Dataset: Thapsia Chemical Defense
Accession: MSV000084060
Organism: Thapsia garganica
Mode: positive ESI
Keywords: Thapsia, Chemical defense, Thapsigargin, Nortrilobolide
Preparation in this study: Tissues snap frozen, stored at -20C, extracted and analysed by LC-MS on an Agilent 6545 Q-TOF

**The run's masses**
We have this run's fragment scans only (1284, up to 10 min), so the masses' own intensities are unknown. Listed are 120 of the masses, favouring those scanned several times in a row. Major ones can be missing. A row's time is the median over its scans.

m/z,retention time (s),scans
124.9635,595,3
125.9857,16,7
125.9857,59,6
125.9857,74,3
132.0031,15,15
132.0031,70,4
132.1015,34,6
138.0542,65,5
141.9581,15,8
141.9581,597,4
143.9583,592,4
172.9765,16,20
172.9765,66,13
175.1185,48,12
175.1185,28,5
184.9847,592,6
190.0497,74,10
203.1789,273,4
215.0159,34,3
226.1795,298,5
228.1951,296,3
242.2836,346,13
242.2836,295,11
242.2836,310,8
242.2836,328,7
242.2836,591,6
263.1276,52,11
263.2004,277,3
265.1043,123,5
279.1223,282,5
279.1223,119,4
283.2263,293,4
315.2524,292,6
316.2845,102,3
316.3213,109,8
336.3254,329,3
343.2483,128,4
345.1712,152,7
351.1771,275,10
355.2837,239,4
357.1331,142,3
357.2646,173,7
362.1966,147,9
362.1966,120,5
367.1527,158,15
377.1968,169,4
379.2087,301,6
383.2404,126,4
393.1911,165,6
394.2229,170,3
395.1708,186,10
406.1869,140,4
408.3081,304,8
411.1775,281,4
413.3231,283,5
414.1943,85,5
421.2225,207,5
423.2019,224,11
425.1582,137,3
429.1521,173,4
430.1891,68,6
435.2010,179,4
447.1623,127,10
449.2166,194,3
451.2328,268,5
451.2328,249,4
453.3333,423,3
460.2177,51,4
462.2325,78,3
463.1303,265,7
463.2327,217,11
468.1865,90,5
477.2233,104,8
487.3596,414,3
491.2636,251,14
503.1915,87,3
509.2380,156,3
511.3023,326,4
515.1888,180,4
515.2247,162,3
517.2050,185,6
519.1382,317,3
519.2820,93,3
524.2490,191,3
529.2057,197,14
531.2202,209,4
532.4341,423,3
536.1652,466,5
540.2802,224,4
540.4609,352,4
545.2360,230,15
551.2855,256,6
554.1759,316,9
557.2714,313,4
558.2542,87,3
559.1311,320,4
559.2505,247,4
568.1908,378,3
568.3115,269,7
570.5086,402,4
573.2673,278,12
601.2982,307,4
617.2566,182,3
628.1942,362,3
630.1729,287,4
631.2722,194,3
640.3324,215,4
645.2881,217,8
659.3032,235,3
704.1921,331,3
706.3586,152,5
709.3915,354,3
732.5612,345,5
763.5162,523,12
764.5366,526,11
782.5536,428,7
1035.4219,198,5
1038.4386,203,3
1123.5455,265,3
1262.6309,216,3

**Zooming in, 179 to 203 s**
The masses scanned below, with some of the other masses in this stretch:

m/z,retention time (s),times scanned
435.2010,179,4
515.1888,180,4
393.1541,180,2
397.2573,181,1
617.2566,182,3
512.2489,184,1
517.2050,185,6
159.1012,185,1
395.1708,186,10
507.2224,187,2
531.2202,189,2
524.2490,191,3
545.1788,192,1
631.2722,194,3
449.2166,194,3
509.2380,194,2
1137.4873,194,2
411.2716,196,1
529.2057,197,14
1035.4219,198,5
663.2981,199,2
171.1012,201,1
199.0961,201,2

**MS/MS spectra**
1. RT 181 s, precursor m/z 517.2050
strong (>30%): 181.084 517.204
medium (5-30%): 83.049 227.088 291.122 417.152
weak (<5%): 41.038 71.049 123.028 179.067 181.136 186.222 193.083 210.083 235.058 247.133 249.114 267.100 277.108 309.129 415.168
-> C25H34NaO10+; most likely C25H34O10 as [M+Na]+. No structure assigned.
Ranked candidates for C25H34O10 [M+Na]+:
  CC=C(C)C(=O)OC(c1cc(OC)c2c(c1)OCO2)C(C)OC(=O)C(C)(O)C(C)OC(=O)CCC, p=0.48
  CC=C(C)C(=O)OC(c1cc(OC)c2c(c1)OCO2)C(C)OC(=O)C(O)C(C)OC(=O)CC(C)C, p=0.09
  COc1cc(C(OC(=O)C=C(C)C)C(C)OC(=O)C(O)C(C)OC(=O)CC(C)C)cc2c1OCO2, p=0.03
  none of these, p=0.40

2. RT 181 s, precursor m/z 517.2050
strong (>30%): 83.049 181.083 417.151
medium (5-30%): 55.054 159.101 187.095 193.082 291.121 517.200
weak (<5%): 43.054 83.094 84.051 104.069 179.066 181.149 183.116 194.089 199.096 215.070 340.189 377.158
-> Assigned product ions: 193.082 C9H14NaO3+, 187.095 C9H15O4+, 181.083 C8H14NaO3+, 159.101 C8H15O3+, 83.049 C5H7O+, 55.054 C4H7+. C25H34NaO10+; most likely C25H34O10 as [M+Na]+. No structure assigned.
Ranked candidates for C25H34O10 [M+Na]+:
  CC=C(C)C(=O)OC(c1cc(OC)c2c(c1)OCO2)C(C)OC(=O)C(C)(O)C(C)OC(=O)CCC, p=0.48
  CC=C(C)C(=O)OC(c1cc(OC)c2c(c1)OCO2)C(C)OC(=O)C(O)C(C)OC(=O)CC(C)C, p=0.09
  COc1cc(C(OC(=O)C=C(C)C)C(C)OC(=O)C(O)C(C)OC(=O)CC(C)C)cc2c1OCO2, p=0.03
  none of these, p=0.40

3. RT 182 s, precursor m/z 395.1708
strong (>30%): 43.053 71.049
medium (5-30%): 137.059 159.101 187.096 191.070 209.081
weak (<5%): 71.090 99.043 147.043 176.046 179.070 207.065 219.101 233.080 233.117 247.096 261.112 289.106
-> Peaks explained: 209.081 C11H13O4+, 191.070 C11H11O3+, 187.096 C9H15O4+, 159.101 C8H15O3+, 71.049 C4H7O+, 43.053 C3H7+. Ion formula probably C20H27O8+.
Ranked candidates for C20H28O9 [M+H-H2O]+:
  CCCC(=O)OC(C)C(C)(O)C(=O)OC(C)C(O)c1cc(OC)c2c(c1)OCO2, p=0.18
  none of these, p=0.82

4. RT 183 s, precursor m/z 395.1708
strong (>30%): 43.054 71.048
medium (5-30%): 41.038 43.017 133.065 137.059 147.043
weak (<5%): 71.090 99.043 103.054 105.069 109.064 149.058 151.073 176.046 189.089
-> C20H27O8+; most likely C20H26O8 as [M+H]+. No structure assigned. A better scan would help confirm this.

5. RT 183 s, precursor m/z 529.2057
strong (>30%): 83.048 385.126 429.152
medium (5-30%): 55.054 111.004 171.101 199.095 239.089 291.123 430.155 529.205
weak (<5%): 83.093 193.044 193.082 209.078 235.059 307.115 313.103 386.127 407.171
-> Ion formula probably C26H34NaO10+. A better scan would help confirm this.

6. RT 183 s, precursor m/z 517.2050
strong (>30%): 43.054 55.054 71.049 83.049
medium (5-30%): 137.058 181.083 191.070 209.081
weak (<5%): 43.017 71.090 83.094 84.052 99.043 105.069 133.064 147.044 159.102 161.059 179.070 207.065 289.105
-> Tentatively CC=C(C)C(=O)OC(c1cc(OC)c2c(c1)OCO2)C(C)OC(=O)C(C)(O)C(C)OC(=O)CCC (C25H34O10, [M+Na]+).
Ranked candidates for C25H34O10 [M+Na]+:
  CC=C(C)C(=O)OC(c1cc(OC)c2c(c1)OCO2)C(C)OC(=O)C(C)(O)C(C)OC(=O)CCC, p=0.57
  none of these, p=0.43

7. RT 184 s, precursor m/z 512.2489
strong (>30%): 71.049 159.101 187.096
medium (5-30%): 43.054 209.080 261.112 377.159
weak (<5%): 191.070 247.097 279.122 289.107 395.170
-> Appears at about the same time as scan 6, and the two masses fit one molecule, C25H34O10, as [M+Na]+ there and [M+NH4]+ here. So this ion is probably C25H38NO10+.
Ranked candidates for C25H34O10 [M+NH4]+:
  CC=C(C)C(=O)OC(c1cc(OC)c2c(c1)OCO2)C(C)OC(=O)C(C)(O)C(C)OC(=O)CCC, p=0.14
  none of these, p=0.86

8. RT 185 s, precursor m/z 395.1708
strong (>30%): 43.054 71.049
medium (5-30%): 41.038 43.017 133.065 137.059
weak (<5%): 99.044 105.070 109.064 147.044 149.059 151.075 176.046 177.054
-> C20H27O8+; most likely C20H26O8 as [M+H]+. No structure assigned. A better scan would help confirm this.

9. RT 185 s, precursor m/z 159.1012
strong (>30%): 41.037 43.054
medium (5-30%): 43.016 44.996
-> Assigned ions: 44.996 CHO2+, 43.054 C3H7+, 41.037 C3H5+. Ion formula probably C8H15O3+.

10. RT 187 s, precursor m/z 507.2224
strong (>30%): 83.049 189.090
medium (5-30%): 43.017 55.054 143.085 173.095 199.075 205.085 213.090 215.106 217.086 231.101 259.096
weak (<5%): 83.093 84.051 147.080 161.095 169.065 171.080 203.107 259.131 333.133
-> Ion formula probably C26H35O10+.

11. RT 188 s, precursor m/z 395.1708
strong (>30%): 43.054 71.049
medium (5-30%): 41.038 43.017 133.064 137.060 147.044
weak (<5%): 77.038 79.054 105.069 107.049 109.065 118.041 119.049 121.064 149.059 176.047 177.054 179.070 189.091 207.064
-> C20H27O8+; most likely C20H26O8 as [M+H]+. No structure assigned. A better scan would help confirm this.

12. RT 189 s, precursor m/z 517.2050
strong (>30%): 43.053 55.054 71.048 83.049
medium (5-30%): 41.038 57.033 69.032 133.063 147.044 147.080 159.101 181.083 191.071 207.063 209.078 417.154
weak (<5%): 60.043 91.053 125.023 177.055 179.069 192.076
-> Tentatively CC=C(C)C(=O)OC(c1cc(OC)c2c(c1)OCO2)C(C)OC(=O)C(C)(O)C(C)OC(=O)CCC (C25H34O10, [M+Na]+).
Ranked candidates for C25H34O10 [M+Na]+:
  CC=C(C)C(=O)OC(c1cc(OC)c2c(c1)OCO2)C(C)OC(=O)C(C)(O)C(C)OC(=O)CCC, p=0.55
  none of these, p=0.45

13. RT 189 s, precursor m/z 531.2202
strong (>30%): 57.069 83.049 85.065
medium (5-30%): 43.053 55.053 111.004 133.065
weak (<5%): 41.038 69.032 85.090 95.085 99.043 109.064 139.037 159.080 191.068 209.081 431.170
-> [M+Na]+ of C26H36O10; a weak lead is CC=C(C)C(=O)OC(c1cc(OC)c2c(c1)OCO2)C(C)OC(=O)C(C)(O)C(C)OC(=O)CC(C)C or something close to it.
Ranked candidates for C26H36O10 [M+Na]+:
  CC=C(C)C(=O)OC(c1cc(OC)c2c(c1)OCO2)C(C)OC(=O)C(C)(O)C(C)OC(=O)CC(C)C, p=0.21
  CC=C(C)C(=O)OC(C)C(C)(O)C(=O)OC(C)C(OC(=O)C(C)CC)c1cc(OC)c2c(c1)OCO2 (in silico), p=0.04
  none of these, p=0.75

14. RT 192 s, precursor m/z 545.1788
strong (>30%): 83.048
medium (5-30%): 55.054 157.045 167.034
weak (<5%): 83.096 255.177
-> C26H34KO10+; most likely C26H34O10 as [M+K]+. No structure assigned. This ion alone may not settle the call.

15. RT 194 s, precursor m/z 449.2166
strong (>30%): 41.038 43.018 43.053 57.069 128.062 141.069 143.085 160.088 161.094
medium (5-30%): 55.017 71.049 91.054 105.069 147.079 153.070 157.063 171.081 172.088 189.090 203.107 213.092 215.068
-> Fragment formulas: 143.085 C11H11+, 57.069 C4H9+, 43.018 C2H3O+, 41.038 C3H5+. Ion formula probably C24H33O8+.

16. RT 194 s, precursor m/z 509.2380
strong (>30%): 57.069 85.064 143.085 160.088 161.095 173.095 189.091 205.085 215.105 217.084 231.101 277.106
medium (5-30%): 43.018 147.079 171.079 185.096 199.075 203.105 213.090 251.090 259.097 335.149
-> Elutes with scan 13, and together they fit one molecule, C26H36O10, as [M+Na]+ there and [M+H]+ here. So this ion is probably C26H37O10+.

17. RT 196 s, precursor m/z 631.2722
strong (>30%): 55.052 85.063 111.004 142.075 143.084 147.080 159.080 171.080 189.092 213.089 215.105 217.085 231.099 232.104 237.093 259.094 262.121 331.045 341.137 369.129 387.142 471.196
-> Ion formula probably C31H44NaO12+. A better scan would help confirm this.

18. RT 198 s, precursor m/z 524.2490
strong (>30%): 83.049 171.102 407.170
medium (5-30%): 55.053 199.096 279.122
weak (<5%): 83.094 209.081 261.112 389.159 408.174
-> Comes out with scan 14, and together they fit one molecule, C26H34O10, as [M+K]+ there and [M+NH4]+ here. Fragment formulas: 407.170 C21H27O8+, 279.122 C15H19O5+, 199.096 C10H15O4+, 171.102 C9H15O3+, 83.049 C5H7O+, 55.053 C4H7+. Tentatively Neohelmanthicin A, CC=C(C)C(=O)OC(c1cc(OC)c2c(c1)OCO2)C(C)OC(=O)C(C)(O)C(C)OC(=O)C(C)=CC (C26H34O10, [M+NH4]+). Likely class: Benzodioxoles.
Ranked candidates for C26H34O10 [M+NH4]+:
  Neohelmanthicin A, CC=C(C)C(=O)OC(c1cc(OC)c2c(c1)OCO2)C(C)OC(=O)C(C)(O)C(C)OC(=O)C(C)=CC, p=0.53
  CC=C(C)C(=O)OC(c1cc(OC)c2c(c1)OCO2)C(C)OC(=O)C(C)(OC(=O)C(C)=CC)C(C)O, p=0.04
  none of these, p=0.43

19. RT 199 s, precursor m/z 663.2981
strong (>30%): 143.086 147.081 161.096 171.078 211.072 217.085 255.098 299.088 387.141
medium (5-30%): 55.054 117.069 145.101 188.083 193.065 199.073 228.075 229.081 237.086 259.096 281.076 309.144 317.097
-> Ion formula probably C32H48NaO13+. A better scan would help confirm this.

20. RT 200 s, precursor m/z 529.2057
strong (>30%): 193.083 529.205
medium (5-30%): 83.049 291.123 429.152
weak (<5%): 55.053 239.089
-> [M+Na]+ of C26H34O10, probably Neohelmanthicin A, CC=C(C)C(=O)OC(c1cc(OC)c2c(c1)OCO2)C(C)OC(=O)C(C)(O)C(C)OC(=O)C(C)=CC. Likely class: Benzodioxoles.
Ranked candidates for C26H34O10 [M+Na]+:
  Neohelmanthicin A, CC=C(C)C(=O)OC(c1cc(OC)c2c(c1)OCO2)C(C)OC(=O)C(C)(O)C(C)OC(=O)C(C)=CC, p=0.73
  CC=C(C)C(=O)OC(c1cc(OC)c2c(c1)OCO2)C(C)OC(=O)C(C)(OC(=O)C(C)=CC)C(C)O, p=0.03
  none of these, p=0.24

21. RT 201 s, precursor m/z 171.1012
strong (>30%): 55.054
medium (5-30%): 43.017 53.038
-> Fragments: 55.054 C4H7+, 53.038 C4H5+. C9H15O3+; most likely C9H14O3 as [M+H]+. No structure assigned.

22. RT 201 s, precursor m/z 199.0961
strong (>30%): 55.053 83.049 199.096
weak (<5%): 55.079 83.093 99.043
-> Composition C10H15O4+; not identified further.

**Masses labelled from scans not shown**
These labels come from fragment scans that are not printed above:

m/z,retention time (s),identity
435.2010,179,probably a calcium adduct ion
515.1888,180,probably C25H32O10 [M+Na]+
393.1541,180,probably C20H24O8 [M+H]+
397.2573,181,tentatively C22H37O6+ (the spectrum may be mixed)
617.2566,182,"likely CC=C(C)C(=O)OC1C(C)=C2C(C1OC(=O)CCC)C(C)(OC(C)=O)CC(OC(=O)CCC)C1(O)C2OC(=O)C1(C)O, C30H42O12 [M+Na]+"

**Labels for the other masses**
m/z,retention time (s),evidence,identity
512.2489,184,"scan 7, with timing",probably [M+NH4]+ of the molecule that gives 517.2050 (C25H34O10)
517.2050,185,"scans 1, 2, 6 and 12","tentatively CC=C(C)C(=O)OC(c1cc(OC)c2c(c1)OCO2)C(C)OC(=O)C(C)(O)C(C)OC(=O)CCC, C25H34O10 [M+Na]+"
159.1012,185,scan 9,tentatively C8H15O3+
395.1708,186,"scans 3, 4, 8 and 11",probably C20H26O8 [M+H]+
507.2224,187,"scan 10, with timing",probably [M+H]+ of the molecule that gives 524.2490 (tentatively Neohelmanthicin A)
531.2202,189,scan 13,"tentatively CC=C(C)C(=O)OC(c1cc(OC)c2c(c1)OCO2)C(C)OC(=O)C(C)(O)C(C)OC(=O)CC(C)C or an isomer, C26H36O10 [M+Na]+"
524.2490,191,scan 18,"tentatively Neohelmanthicin A, C26H34O10 [M+NH4]+"
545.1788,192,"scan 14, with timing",probably [M+K]+ of the molecule that gives 524.2490 (tentatively Neohelmanthicin A)
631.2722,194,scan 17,tentatively C31H44NaO12+
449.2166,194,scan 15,tentatively C24H33O8+
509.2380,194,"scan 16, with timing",probably [M+H]+ of the molecule that gives 531.2202 (C26H36O10)
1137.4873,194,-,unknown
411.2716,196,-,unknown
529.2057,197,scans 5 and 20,"likely Neohelmanthicin A, C26H34O10 [M+Na]+"
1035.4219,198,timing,probably [2M+Na]+ of the molecule that gives 529.2057 (likely Neohelmanthicin A)
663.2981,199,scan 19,tentatively C32H48NaO13+
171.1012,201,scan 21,probably C9H14O3 [M+H]+
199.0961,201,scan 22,C10H15O4+

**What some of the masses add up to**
- At 185 s, 2 masses probably come from one molecule, tentatively CC=C(C)C(=O)OC(c1cc(OC)c2c(c1)OCO2)C(C)OC(=O)C(C)(O)C(C)OC(=O)CCC (C25H34O10): 517.2050 [M+Na]+ and 512.2489 [M+NH4]+.
- At 189 s, 2 masses probably come from one molecule, tentatively CC=C(C)C(=O)OC(c1cc(OC)c2c(c1)OCO2)C(C)OC(=O)C(C)(O)C(C)OC(=O)CC(C)C or an isomer (C26H36O10): 531.2202 [M+Na]+ and 509.2380 [M+H]+.
- At 191 s, 3 masses probably come from one molecule, tentatively Neohelmanthicin A (C26H34O10): 524.2490 [M+NH4]+, 507.2224 [M+H]+ and 545.1788 [M+K]+.
- At 197 s, 2 masses probably come from one molecule, likely Neohelmanthicin A (C26H34O10): 529.2057 [M+Na]+ and 1035.4219 [2M+Na]+.